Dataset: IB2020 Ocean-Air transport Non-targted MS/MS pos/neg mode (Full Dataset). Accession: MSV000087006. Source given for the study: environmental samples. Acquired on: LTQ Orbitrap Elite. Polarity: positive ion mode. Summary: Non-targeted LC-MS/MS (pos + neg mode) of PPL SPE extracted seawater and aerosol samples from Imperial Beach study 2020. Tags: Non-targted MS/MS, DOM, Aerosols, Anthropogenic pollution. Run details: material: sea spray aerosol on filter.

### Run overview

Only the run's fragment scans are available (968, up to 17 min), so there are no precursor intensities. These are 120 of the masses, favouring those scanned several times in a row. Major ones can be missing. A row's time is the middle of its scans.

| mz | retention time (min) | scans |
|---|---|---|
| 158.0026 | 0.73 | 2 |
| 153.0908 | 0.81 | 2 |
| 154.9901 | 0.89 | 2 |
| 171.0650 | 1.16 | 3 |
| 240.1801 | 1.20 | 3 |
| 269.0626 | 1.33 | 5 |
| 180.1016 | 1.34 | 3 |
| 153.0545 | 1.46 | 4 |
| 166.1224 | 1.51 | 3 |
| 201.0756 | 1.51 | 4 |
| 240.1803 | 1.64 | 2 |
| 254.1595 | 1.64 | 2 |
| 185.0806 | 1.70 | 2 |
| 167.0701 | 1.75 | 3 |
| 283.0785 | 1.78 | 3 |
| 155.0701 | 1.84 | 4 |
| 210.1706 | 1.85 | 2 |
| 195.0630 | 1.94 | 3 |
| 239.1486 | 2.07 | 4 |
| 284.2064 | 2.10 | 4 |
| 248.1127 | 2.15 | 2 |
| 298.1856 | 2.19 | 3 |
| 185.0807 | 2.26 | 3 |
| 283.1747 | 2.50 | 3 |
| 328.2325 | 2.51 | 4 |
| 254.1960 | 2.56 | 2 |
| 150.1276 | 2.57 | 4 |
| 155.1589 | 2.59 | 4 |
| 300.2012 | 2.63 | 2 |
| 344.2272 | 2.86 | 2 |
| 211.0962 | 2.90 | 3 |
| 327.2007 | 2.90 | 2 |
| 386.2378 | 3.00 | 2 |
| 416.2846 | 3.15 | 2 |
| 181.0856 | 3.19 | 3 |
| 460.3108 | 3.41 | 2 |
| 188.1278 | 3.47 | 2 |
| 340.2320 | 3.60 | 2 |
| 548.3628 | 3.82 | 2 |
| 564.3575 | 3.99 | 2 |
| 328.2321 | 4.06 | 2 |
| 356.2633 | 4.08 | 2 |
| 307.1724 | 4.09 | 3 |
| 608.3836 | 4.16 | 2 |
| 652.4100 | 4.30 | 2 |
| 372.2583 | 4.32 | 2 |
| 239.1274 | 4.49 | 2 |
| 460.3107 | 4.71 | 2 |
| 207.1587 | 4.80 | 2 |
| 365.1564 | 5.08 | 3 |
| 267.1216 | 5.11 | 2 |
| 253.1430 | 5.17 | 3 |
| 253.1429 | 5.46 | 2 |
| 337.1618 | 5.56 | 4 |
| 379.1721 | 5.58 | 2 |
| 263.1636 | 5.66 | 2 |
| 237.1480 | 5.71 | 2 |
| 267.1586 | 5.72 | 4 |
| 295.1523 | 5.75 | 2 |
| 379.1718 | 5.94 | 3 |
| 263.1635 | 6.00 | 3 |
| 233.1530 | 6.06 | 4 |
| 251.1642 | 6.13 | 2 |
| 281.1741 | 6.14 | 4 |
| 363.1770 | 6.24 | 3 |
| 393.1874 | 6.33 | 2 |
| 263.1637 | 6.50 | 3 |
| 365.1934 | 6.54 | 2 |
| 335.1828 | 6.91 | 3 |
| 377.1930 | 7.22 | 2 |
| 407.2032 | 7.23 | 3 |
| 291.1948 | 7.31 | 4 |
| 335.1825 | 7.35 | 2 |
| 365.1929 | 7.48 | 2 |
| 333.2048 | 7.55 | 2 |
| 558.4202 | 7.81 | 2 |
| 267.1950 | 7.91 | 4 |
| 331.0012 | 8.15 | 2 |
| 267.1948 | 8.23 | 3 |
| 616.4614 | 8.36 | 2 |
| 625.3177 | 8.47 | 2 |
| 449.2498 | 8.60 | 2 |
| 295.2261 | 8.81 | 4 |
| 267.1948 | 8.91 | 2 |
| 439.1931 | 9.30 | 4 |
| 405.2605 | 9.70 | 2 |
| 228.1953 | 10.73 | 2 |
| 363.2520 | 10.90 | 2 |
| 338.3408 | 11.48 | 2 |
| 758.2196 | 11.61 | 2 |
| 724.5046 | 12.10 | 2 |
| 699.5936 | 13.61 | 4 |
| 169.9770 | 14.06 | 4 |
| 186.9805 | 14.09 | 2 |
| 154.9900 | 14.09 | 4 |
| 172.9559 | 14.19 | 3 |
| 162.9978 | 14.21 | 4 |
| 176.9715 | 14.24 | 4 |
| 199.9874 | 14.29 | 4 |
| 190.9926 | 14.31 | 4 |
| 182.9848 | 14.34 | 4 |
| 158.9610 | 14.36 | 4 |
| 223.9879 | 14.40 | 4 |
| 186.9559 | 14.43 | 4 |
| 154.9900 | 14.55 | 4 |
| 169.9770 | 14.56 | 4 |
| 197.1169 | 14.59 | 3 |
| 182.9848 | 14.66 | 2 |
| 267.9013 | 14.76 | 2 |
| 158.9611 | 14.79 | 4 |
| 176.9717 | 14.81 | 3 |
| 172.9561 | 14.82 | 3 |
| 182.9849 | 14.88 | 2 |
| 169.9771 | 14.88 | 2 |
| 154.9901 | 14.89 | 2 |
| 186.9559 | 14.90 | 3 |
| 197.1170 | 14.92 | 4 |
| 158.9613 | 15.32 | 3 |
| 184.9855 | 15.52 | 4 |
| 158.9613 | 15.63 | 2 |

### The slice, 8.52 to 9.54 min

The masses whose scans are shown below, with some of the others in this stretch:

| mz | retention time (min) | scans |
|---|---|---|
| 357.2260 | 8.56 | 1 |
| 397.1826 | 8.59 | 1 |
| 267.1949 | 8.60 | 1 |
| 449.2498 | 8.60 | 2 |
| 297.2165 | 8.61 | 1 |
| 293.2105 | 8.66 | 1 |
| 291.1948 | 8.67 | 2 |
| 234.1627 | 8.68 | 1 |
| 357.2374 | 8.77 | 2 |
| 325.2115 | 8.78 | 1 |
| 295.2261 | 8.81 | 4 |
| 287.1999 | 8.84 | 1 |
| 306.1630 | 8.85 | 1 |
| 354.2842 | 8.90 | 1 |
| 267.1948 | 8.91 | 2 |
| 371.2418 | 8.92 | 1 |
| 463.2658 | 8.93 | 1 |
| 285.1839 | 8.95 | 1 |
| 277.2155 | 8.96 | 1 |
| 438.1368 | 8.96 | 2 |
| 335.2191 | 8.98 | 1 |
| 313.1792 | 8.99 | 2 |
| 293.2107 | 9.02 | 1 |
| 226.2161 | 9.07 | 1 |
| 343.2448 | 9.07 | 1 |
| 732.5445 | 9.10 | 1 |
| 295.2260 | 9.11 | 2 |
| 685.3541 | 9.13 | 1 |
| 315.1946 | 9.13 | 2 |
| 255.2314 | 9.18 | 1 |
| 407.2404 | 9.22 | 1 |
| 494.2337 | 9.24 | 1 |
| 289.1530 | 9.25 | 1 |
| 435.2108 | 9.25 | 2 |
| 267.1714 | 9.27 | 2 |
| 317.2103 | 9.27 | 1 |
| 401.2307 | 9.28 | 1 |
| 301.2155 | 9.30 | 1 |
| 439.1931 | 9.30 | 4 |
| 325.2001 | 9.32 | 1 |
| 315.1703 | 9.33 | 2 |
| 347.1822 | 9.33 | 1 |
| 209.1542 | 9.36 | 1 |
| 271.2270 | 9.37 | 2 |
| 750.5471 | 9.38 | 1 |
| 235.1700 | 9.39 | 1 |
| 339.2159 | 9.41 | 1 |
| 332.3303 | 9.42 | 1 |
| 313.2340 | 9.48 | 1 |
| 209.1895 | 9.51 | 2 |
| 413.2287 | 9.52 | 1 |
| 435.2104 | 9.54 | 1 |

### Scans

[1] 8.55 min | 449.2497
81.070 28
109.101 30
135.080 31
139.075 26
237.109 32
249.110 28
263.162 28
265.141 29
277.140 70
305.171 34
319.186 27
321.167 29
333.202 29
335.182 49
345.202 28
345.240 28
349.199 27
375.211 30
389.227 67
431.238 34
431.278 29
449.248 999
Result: Ion formula probably C23H38NaO7+. (p = 0.82).
Annotated peaks:
  449.248 C23H38NaO7+ precursor
  431.238 C23H36NaO6+
  389.227 C21H34NaO5+
  349.199 C20H29O5+
  345.240 C20H34NaO3+
  345.202 C19H30NaO4+
  335.182 C17H28NaO5+
  333.202 C18H30NaO4+
  321.167 C16H26NaO5+
  319.186 C17H28NaO4+
  305.171 C16H26NaO4+
  277.140 C14H22NaO4+
  263.162 C16H23O3+
  249.110 C12H18NaO4+
  237.109 C11H18NaO4+
  139.075 C8H11O2+
  135.080 C9H11O+
  109.101 C8H13+
  81.070 C6H9+

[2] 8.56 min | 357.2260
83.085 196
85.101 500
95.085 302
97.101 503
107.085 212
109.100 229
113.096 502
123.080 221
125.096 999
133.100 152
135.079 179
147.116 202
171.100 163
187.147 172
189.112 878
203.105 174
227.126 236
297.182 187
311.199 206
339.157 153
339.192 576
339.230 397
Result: Ion formula probably C19H33O6+. Another ion of the same compound would help confirm this. (p = 0.69).
Annotated peaks:
  189.112 C9H17O4+
  187.147 C14H19+
  171.100 C9H15O3+
  147.116 C11H15+
  135.079 C9H11O+
  133.100 C10H13+
  125.096 C8H13O+
  123.080 C8H11O+
  113.096 C7H13O+
  109.100 C8H13+
  107.085 C8H11+
  97.101 C7H13+
  95.085 C7H11+
  85.101 C6H13+
  83.085 C6H11+

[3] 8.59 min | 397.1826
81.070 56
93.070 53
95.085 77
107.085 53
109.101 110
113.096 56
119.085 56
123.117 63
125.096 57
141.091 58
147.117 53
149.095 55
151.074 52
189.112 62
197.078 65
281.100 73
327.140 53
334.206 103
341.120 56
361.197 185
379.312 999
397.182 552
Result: Composition C18H30NaO8+; not identified further. A better scan would help confirm this.

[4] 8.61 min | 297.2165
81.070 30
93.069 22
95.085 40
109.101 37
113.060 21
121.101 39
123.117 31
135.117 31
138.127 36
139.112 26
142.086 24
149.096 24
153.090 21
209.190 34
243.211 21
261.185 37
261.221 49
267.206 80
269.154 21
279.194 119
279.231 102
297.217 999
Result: Ion formula probably C16H29N2O3+. The call may need more than this one scan. (p = 0.66).
Annotated peaks:
  297.217 C16H29N2O3+ precursor
  267.206 C15H27N2O2+
  209.190 C14H25O+
  153.090 C9H13O2+
  149.096 C10H13O+
  142.086 C7H12NO2+
  139.112 C9H15O+
  138.127 C9H16N+
  135.117 C10H15+
  123.117 C9H15+
  121.101 C9H13+
  113.060 C6H9O2+
  109.101 C8H13+
  95.085 C7H11+
  93.069 C7H9+
  81.070 C6H9+

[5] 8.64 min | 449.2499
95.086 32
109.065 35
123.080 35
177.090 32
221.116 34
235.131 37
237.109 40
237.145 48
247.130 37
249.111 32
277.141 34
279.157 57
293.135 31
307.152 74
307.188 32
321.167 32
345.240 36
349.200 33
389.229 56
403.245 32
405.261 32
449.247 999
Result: Ion formula probably C23H38NaO7+. (p = 0.59).
Annotated peaks:
  449.247 C23H38NaO7+ precursor
  405.261 C22H38NaO5+
  389.229 C21H34NaO5+
  349.200 C20H29O5+
  307.188 C18H27O4+
  293.135 C14H22NaO5+
  277.141 C14H22NaO4+
  249.111 C14H17O4+
  247.130 C13H20NaO3+
  237.145 C12H22NaO3+
  237.109 C11H18NaO4+
  235.131 C14H19O3+
  221.116 C13H17O3+
  177.090 C11H13O2+
  123.080 C8H11O+
  109.065 C7H9O+
  95.086 C7H11+

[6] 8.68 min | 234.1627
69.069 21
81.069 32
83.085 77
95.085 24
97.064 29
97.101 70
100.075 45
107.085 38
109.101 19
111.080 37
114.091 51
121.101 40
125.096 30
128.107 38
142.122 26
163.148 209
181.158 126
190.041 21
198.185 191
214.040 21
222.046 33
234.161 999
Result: Low-mass fragments fit 163.148 C12H19+, 142.122 C8H16NO+, 128.107 C7H14NO+, 114.091 C6H12NO+, 100.075 C5H10NO+, 97.101 C7H13+, 83.085 C6H11+, 69.069 C5H9+. Formula: undetermined. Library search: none.

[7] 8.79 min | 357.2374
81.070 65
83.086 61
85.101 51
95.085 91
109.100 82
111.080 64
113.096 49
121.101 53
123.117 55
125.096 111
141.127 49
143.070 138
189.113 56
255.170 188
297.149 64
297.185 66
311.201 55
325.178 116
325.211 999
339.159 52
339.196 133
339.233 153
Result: Ion formula probably C18H33N2O5+. A better scan would help confirm this. (p = 0.73).
Annotated peaks:
  325.211 C17H29N2O4+
  255.170 C13H23N2O3+
  143.070 C7H11O3+
  141.127 C9H17O+
  125.096 C8H13O+
  123.117 C9H15+
  121.101 C9H13+
  113.096 C7H13O+
  111.080 C7H11O+
  109.100 C8H13+
  95.085 C7H11+
  85.101 C6H13+
  83.086 C6H11+
  81.070 C6H9+

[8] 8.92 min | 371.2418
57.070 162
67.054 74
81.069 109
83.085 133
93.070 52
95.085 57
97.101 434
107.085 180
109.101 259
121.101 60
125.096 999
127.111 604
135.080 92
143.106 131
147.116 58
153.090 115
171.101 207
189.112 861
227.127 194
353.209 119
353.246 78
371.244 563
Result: Tentative formulas, best first: C20H35O6+, score 0.75. If C20H35O6+: fragment formulas: 227.127 C12H19O4+, 189.112 C9H17O4+, 171.101 C9H15O3+, 153.090 C9H13O2+, 147.116 C11H15+, 143.106 C8H15O2+, 135.080 C9H11O+, 127.111 C8H15O+, 125.096 C8H13O+, 121.101 C9H13+, 109.101 C8H13+, 107.085 C8H11+, 97.101 C7H13+, 95.085 C7H11+, 93.070 C7H9+, 83.085 C6H11+, 81.069 C6H9+, 67.054 C5H7+, 57.070 C4H9+. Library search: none.

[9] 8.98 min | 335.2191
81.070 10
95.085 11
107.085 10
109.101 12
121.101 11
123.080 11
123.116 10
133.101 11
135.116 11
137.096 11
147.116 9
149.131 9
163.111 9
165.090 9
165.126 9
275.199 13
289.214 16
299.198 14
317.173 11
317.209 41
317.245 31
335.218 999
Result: Ion formula probably C18H32NaO4+. A better scan would help confirm this. (p = 0.76).
Annotated peaks:
  335.218 C18H32NaO4+ precursor
  275.199 C18H27O2+
  165.126 C11H17O+
  165.090 C10H13O2+
  163.111 C11H15O+
  149.131 C11H17+
  147.116 C11H15+
  137.096 C9H13O+
  135.116 C10H15+
  133.101 C10H13+
  123.116 C9H15+
  123.080 C8H11O+
  121.101 C9H13+
  109.101 C8H13+
  107.085 C8H11+
  95.085 C7H11+
  81.070 C6H9+

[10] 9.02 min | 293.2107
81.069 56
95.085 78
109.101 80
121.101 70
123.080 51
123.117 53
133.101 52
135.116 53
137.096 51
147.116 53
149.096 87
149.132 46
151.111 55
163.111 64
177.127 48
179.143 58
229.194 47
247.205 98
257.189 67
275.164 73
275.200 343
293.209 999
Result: Composition C18H29O3+; not identified further. (p = 1.00).
Annotated peaks:
  293.209 C18H29O3+ precursor
  275.200 C18H27O2+
  257.189 C18H25O+
  247.205 C17H27O+
  229.194 C17H25+
  179.143 C12H19O+
  177.127 C12H17O+
  163.111 C11H15O+
  151.111 C10H15O+
  149.132 C11H17+
  149.096 C10H13O+
  147.116 C11H15+
  137.096 C9H13O+
  135.116 C10H15+
  133.101 C10H13+
  123.117 C9H15+
  123.080 C8H11O+
  121.101 C9H13+
  109.101 C8H13+
  95.085 C7H11+
  81.069 C6H9+

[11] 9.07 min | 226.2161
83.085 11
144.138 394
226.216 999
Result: Likely formula C14H27NO ([M+H]+, ion C14H28NO+). (p = 0.87).
Annotated peaks:
  226.216 C14H28NO+ precursor
  144.138 C8H18NO+

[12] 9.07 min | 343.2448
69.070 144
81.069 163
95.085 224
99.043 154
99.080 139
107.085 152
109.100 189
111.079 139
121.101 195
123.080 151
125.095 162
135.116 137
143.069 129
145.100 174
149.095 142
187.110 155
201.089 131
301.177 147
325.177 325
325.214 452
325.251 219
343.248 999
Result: Composition C17H36NaO5+; not identified further. Another ion of the same compound would help confirm this.

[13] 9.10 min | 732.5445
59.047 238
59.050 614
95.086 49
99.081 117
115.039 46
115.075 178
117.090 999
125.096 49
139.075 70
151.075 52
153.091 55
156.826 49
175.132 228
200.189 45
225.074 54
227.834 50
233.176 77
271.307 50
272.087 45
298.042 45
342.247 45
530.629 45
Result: [M+NH4]+ of C36H74O13, probably PPG (12), CC(O)COC(C)COC(C)COC(C)COC(C)COC(C)COC(C)COC(C)COC(C)COC(C)COC(C)COC(C)CO. (p = 0.85). Class: Organooxygen compounds.
Annotated peaks:
  225.074 C11H13O5+
  175.132 C9H19O3+
  153.091 C9H13O2+
  151.075 C9H11O2+
  139.075 C8H11O2+
  125.096 C8H13O+
  117.090 C6H13O2+
  115.075 C6H11O2+
  115.039 C5H7O3+
  99.081 C6H11O+
  95.086 C7H11+
  59.050 C3H7O+
Structure candidates for C36H74O13 [M+NH4]+, most likely first:
  PPG (12), CC(O)COC(C)COC(C)COC(C)COC(C)COC(C)COC(C)COC(C)COC(C)COC(C)COC(C)COC(C)CO: 85%
  none of these: 15%

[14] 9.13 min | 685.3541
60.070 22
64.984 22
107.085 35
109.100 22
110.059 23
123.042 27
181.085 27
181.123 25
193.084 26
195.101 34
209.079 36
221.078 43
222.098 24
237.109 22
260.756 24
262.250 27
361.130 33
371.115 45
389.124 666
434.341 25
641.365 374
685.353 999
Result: Ion formula probably C36H54NaO11+. A better scan would help confirm this.

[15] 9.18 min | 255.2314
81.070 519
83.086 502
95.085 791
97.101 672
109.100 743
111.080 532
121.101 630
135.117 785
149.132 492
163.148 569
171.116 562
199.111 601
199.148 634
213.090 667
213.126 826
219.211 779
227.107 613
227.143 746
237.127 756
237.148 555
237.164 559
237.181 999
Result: Ion formula probably C16H31O2+.

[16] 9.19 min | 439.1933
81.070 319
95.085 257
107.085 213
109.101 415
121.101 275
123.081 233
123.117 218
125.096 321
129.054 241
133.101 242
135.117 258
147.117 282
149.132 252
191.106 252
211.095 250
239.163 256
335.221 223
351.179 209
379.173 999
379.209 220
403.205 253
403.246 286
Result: Likely formula C20H32O9 ([M+Na]+, ion C20H32NaO9+). A better scan would help confirm this. (p = 0.85).
Annotated peaks:
  379.173 C20H27O7+
  351.179 C19H27O6+
  239.163 C14H23O3+
  211.095 C11H15O4+
  191.106 C12H15O2+
  149.132 C11H17+
  147.117 C11H15+
  135.117 C10H15+
  133.101 C10H13+
  129.054 C6H9O3+
  125.096 C8H13O+
  123.117 C9H15+
  123.081 C8H11O+
  121.101 C9H13+
  109.101 C8H13+
  107.085 C8H11+
  95.085 C7H11+
  81.070 C6H9+

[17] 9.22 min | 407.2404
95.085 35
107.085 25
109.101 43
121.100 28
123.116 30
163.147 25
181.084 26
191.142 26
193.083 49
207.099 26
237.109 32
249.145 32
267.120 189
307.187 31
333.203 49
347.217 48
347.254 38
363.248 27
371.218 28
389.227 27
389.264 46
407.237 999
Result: Ion formula probably C21H36NaO6+. A better scan would help confirm this. (p = 0.70).
Annotated peaks:
  407.237 C21H36NaO6+ precursor
  347.217 C19H32NaO4+
  333.203 C18H30NaO4+
  307.187 C16H28NaO4+
  267.120 C12H20NaO5+
  249.145 C13H22NaO3+
  237.109 C11H18NaO4+
  207.099 C10H16NaO3+
  193.083 C9H14NaO3+
  191.142 C13H19O+
  181.084 C8H14NaO3+
  163.147 C12H19+
  123.116 C9H15+
  121.100 C9H13+
  109.101 C8H13+
  107.085 C8H11+
  95.085 C7H11+

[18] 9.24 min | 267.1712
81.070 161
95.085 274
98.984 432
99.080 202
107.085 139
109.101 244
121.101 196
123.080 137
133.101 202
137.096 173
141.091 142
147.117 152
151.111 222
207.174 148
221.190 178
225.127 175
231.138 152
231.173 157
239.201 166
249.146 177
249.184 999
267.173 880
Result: Low-mass fragments fit 151.111 C10H15O+, 147.117 C11H15+, 141.091 C8H13O2+, 137.096 C9H13O+, 133.101 C10H13+, 123.080 C8H11O+, 121.101 C9H13+, 109.101 C8H13+, 107.085 C8H11+, 99.080 C6H11O+, 95.085 C7H11+, 81.070 C6H9+. Formula: undetermined. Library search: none.

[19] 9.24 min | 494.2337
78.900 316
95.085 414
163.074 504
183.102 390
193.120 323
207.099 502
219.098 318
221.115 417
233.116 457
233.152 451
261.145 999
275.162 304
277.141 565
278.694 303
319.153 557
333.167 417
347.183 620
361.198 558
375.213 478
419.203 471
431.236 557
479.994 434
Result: Low-mass fragments fit 95.085 C7H11+. Formula: undetermined. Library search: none.

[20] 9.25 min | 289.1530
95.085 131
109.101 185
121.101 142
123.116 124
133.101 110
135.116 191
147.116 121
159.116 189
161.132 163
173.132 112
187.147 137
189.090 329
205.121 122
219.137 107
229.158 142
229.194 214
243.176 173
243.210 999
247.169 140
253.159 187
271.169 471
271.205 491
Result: Composition C12H27NaO4P+; not identified further. A better scan would help confirm this.

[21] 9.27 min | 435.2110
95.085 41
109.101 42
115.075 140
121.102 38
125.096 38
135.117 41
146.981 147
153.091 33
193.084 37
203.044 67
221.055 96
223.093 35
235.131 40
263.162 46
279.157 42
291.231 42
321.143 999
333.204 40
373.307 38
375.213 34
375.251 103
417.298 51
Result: Likely formula C18H37O8P ([M+Na]+, ion C18H37NaO8P+). (p = 0.89).
Annotated peaks:
  321.143 C12H27NaO6P+
  263.162 C16H23O3+
  235.131 C14H19O3+
  221.055 C6H15NaO5P+
  203.044 C6H13NaO4P+
  146.981 C2H5NaO4P+
  135.117 C10H15+
  115.075 C6H11O2+
  109.101 C8H13+
  95.085 C7H11+
Structure candidates for C18H37O8P [M+Na]+, most likely first:
  bis(2-butoxyethyl) 2-(4-oxobutoxy)ethyl phosphate, CCCCOCCOP(=O)(OCCOCCCC)OCCOCCCC=O: 11%
  CCCCOCCOP(=O)(OCCOCCCC)OCCOC(=O)CCC (in silico): 8%
  CCCCOCCOP(=O)(OCCOCCCC)OCCOC(=O)C(C)C (in silico): 3%
  none of these: 78%

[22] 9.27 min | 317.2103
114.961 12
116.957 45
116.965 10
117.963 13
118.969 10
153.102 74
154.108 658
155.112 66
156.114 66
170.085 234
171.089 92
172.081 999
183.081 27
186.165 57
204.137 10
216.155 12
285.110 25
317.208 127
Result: Composition C20H29O3+; not identified further. A better scan would help confirm this.

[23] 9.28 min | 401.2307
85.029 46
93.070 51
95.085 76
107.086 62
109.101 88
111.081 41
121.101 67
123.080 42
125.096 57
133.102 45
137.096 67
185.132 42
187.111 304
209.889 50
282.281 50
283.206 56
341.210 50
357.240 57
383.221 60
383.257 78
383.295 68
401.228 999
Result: Ion formula probably C24H33O5+. (p = 0.83).
Annotated peaks:
  401.228 C24H33O5+ precursor
  383.221 C24H31O4+
  341.210 C22H29O3+
  187.111 C13H15O+
  185.132 C14H17+
  137.096 C9H13O+
  133.102 C10H13+
  125.096 C8H13O+
  123.080 C8H11O+
  121.101 C9H13+
  111.081 C7H11O+
  109.101 C8H13+
  107.086 C8H11+
  95.085 C7H11+
  93.070 C7H9+
  85.029 C4H5O2+

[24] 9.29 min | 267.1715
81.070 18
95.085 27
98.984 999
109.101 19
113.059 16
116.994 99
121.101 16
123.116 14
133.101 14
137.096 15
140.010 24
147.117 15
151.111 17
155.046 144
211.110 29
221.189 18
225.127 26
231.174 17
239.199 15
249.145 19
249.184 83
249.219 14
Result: [M+H]+ of C12H27O4P, probably Tributyl phosphate, CCCCOP(=O)(OCCCC)OCCCC. (p = 0.83). Class: Organic phosphoric acids and derivatives.
Annotated peaks:
  155.046 C4H12O4P+
  98.984 H4O4P+
Structure candidates for C12H27O4P [M+H]+, most likely first:
  Tributyl phosphate, CCCCOP(=O)(OCCCC)OCCCC: 83%
  none of these: 17%

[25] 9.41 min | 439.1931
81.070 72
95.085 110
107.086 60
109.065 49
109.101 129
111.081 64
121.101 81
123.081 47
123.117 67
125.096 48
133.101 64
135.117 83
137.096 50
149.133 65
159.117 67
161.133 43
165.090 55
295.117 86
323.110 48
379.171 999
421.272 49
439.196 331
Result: Mass differences fit C2H4O2 to 379.171. Low-mass fragments fit 133.101 C10H13+, 121.101 C9H13+, 109.101 C8H13+, 95.085 C7H11+. Formula: undetermined. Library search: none.

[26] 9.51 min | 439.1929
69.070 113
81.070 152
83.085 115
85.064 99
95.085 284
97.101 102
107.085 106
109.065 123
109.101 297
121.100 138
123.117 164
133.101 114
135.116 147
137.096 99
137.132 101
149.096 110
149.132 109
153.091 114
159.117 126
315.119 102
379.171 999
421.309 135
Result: Mass differences fit C2H4O2 to 379.171. Low-mass fragments fit 159.117 C12H15+, 153.091 C9H13O2+, 149.132 C11H17+, 149.096 C10H13O+, 137.132 C10H17+, 137.096 C9H13O+, 135.116 C10H15+, 133.101 C10H13+, 123.117 C9H15+, 121.100 C9H13+, 109.101 C8H13+, 109.065 C7H9O+, 107.085 C8H11+, 97.101 C7H13+, 95.085 C7H11+, 85.064 C5H9O+, 83.085 C6H11+, 81.070 C6H9+, 69.070 C5H9+. Tentative formulas, best first: C26H31O4S+, score 0.30; C20H32NaO9+, score 0.22. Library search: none.

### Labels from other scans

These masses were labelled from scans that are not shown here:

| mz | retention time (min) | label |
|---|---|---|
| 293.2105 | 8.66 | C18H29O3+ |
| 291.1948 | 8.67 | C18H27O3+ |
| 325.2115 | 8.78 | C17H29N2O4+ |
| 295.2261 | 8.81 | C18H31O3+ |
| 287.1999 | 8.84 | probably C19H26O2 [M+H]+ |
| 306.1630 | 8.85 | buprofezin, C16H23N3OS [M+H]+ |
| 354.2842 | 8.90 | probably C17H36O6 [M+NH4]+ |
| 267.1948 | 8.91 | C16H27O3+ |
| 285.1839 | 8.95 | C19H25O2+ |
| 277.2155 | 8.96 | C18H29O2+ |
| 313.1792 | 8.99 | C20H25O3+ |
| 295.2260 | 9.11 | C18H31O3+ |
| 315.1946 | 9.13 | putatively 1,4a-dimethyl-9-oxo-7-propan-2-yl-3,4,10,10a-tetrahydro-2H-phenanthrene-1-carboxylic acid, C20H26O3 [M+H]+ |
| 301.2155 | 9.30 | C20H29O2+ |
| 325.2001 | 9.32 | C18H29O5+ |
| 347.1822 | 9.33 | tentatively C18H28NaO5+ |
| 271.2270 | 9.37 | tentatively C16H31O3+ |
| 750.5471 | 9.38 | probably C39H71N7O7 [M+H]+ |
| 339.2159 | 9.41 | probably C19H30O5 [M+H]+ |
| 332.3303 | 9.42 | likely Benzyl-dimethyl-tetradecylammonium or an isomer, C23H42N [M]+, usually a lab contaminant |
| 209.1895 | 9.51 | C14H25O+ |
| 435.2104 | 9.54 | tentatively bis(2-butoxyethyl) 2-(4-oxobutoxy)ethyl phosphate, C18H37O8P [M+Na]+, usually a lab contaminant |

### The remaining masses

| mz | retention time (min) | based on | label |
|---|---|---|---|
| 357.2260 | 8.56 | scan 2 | tentatively C19H33O6+ |
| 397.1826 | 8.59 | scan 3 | probably C18H30NaO8+ |
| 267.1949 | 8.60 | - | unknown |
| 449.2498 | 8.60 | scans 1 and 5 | tentatively C23H38NaO7+ |
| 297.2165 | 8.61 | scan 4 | tentatively C16H29N2O3+ |
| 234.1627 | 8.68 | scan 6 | unknown |
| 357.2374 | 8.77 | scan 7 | tentatively C18H33N2O5+ |
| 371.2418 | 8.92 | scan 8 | unknown |
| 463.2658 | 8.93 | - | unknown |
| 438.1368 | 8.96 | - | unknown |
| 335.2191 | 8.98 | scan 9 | tentatively C18H32NaO4+ |
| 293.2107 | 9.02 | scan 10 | C18H29O3+ |
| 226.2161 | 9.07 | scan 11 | probably C14H27NO [M+H]+ |
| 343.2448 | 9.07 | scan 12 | probably C17H36NaO5+ |
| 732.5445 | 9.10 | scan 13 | likely PPG (12), C36H74O13 [M+NH4]+, usually a lab contaminant |
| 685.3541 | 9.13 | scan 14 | tentatively C36H54NaO11+ |
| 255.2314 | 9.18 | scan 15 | tentatively C16H31O2+ |
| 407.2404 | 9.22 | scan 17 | tentatively C21H36NaO6+ |
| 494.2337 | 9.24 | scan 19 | unknown |
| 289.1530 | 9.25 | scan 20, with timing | probably [M+Na]+ of the molecule that gives 267.1714 (likely Tributyl phosphate), usually a lab contaminant |
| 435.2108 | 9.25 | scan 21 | probably C18H37O8P [M+Na]+ |
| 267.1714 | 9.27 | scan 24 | likely Tributyl phosphate, C12H27O4P [M+H]+, usually a lab contaminant |
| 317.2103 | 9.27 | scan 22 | probably C20H29O3+ |
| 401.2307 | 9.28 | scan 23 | tentatively C24H33O5+ |
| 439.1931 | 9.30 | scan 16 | probably C20H32O9 [M+Na]+ |
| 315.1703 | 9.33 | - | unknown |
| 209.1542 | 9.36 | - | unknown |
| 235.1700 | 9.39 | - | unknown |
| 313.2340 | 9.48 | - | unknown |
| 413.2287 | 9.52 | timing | probably [M+H]+ of the molecule that gives 435.2104 (C18H37O8P), usually a lab contaminant |

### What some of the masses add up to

- At 9.27 min, 2 masses probably come from one molecule, likely Tributyl phosphate (C12H27O4P), usually a lab contaminant: 267.1714 [M+H]+ and 289.1530 [M+Na]+.
- At 9.54 min, 2 masses probably come from one molecule, tentatively bis(2-butoxyethyl) 2-(4-oxobutoxy)ethyl phosphate (C18H37O8P), usually a lab contaminant: 435.2104 [M+Na]+ and 413.2287 [M+H]+.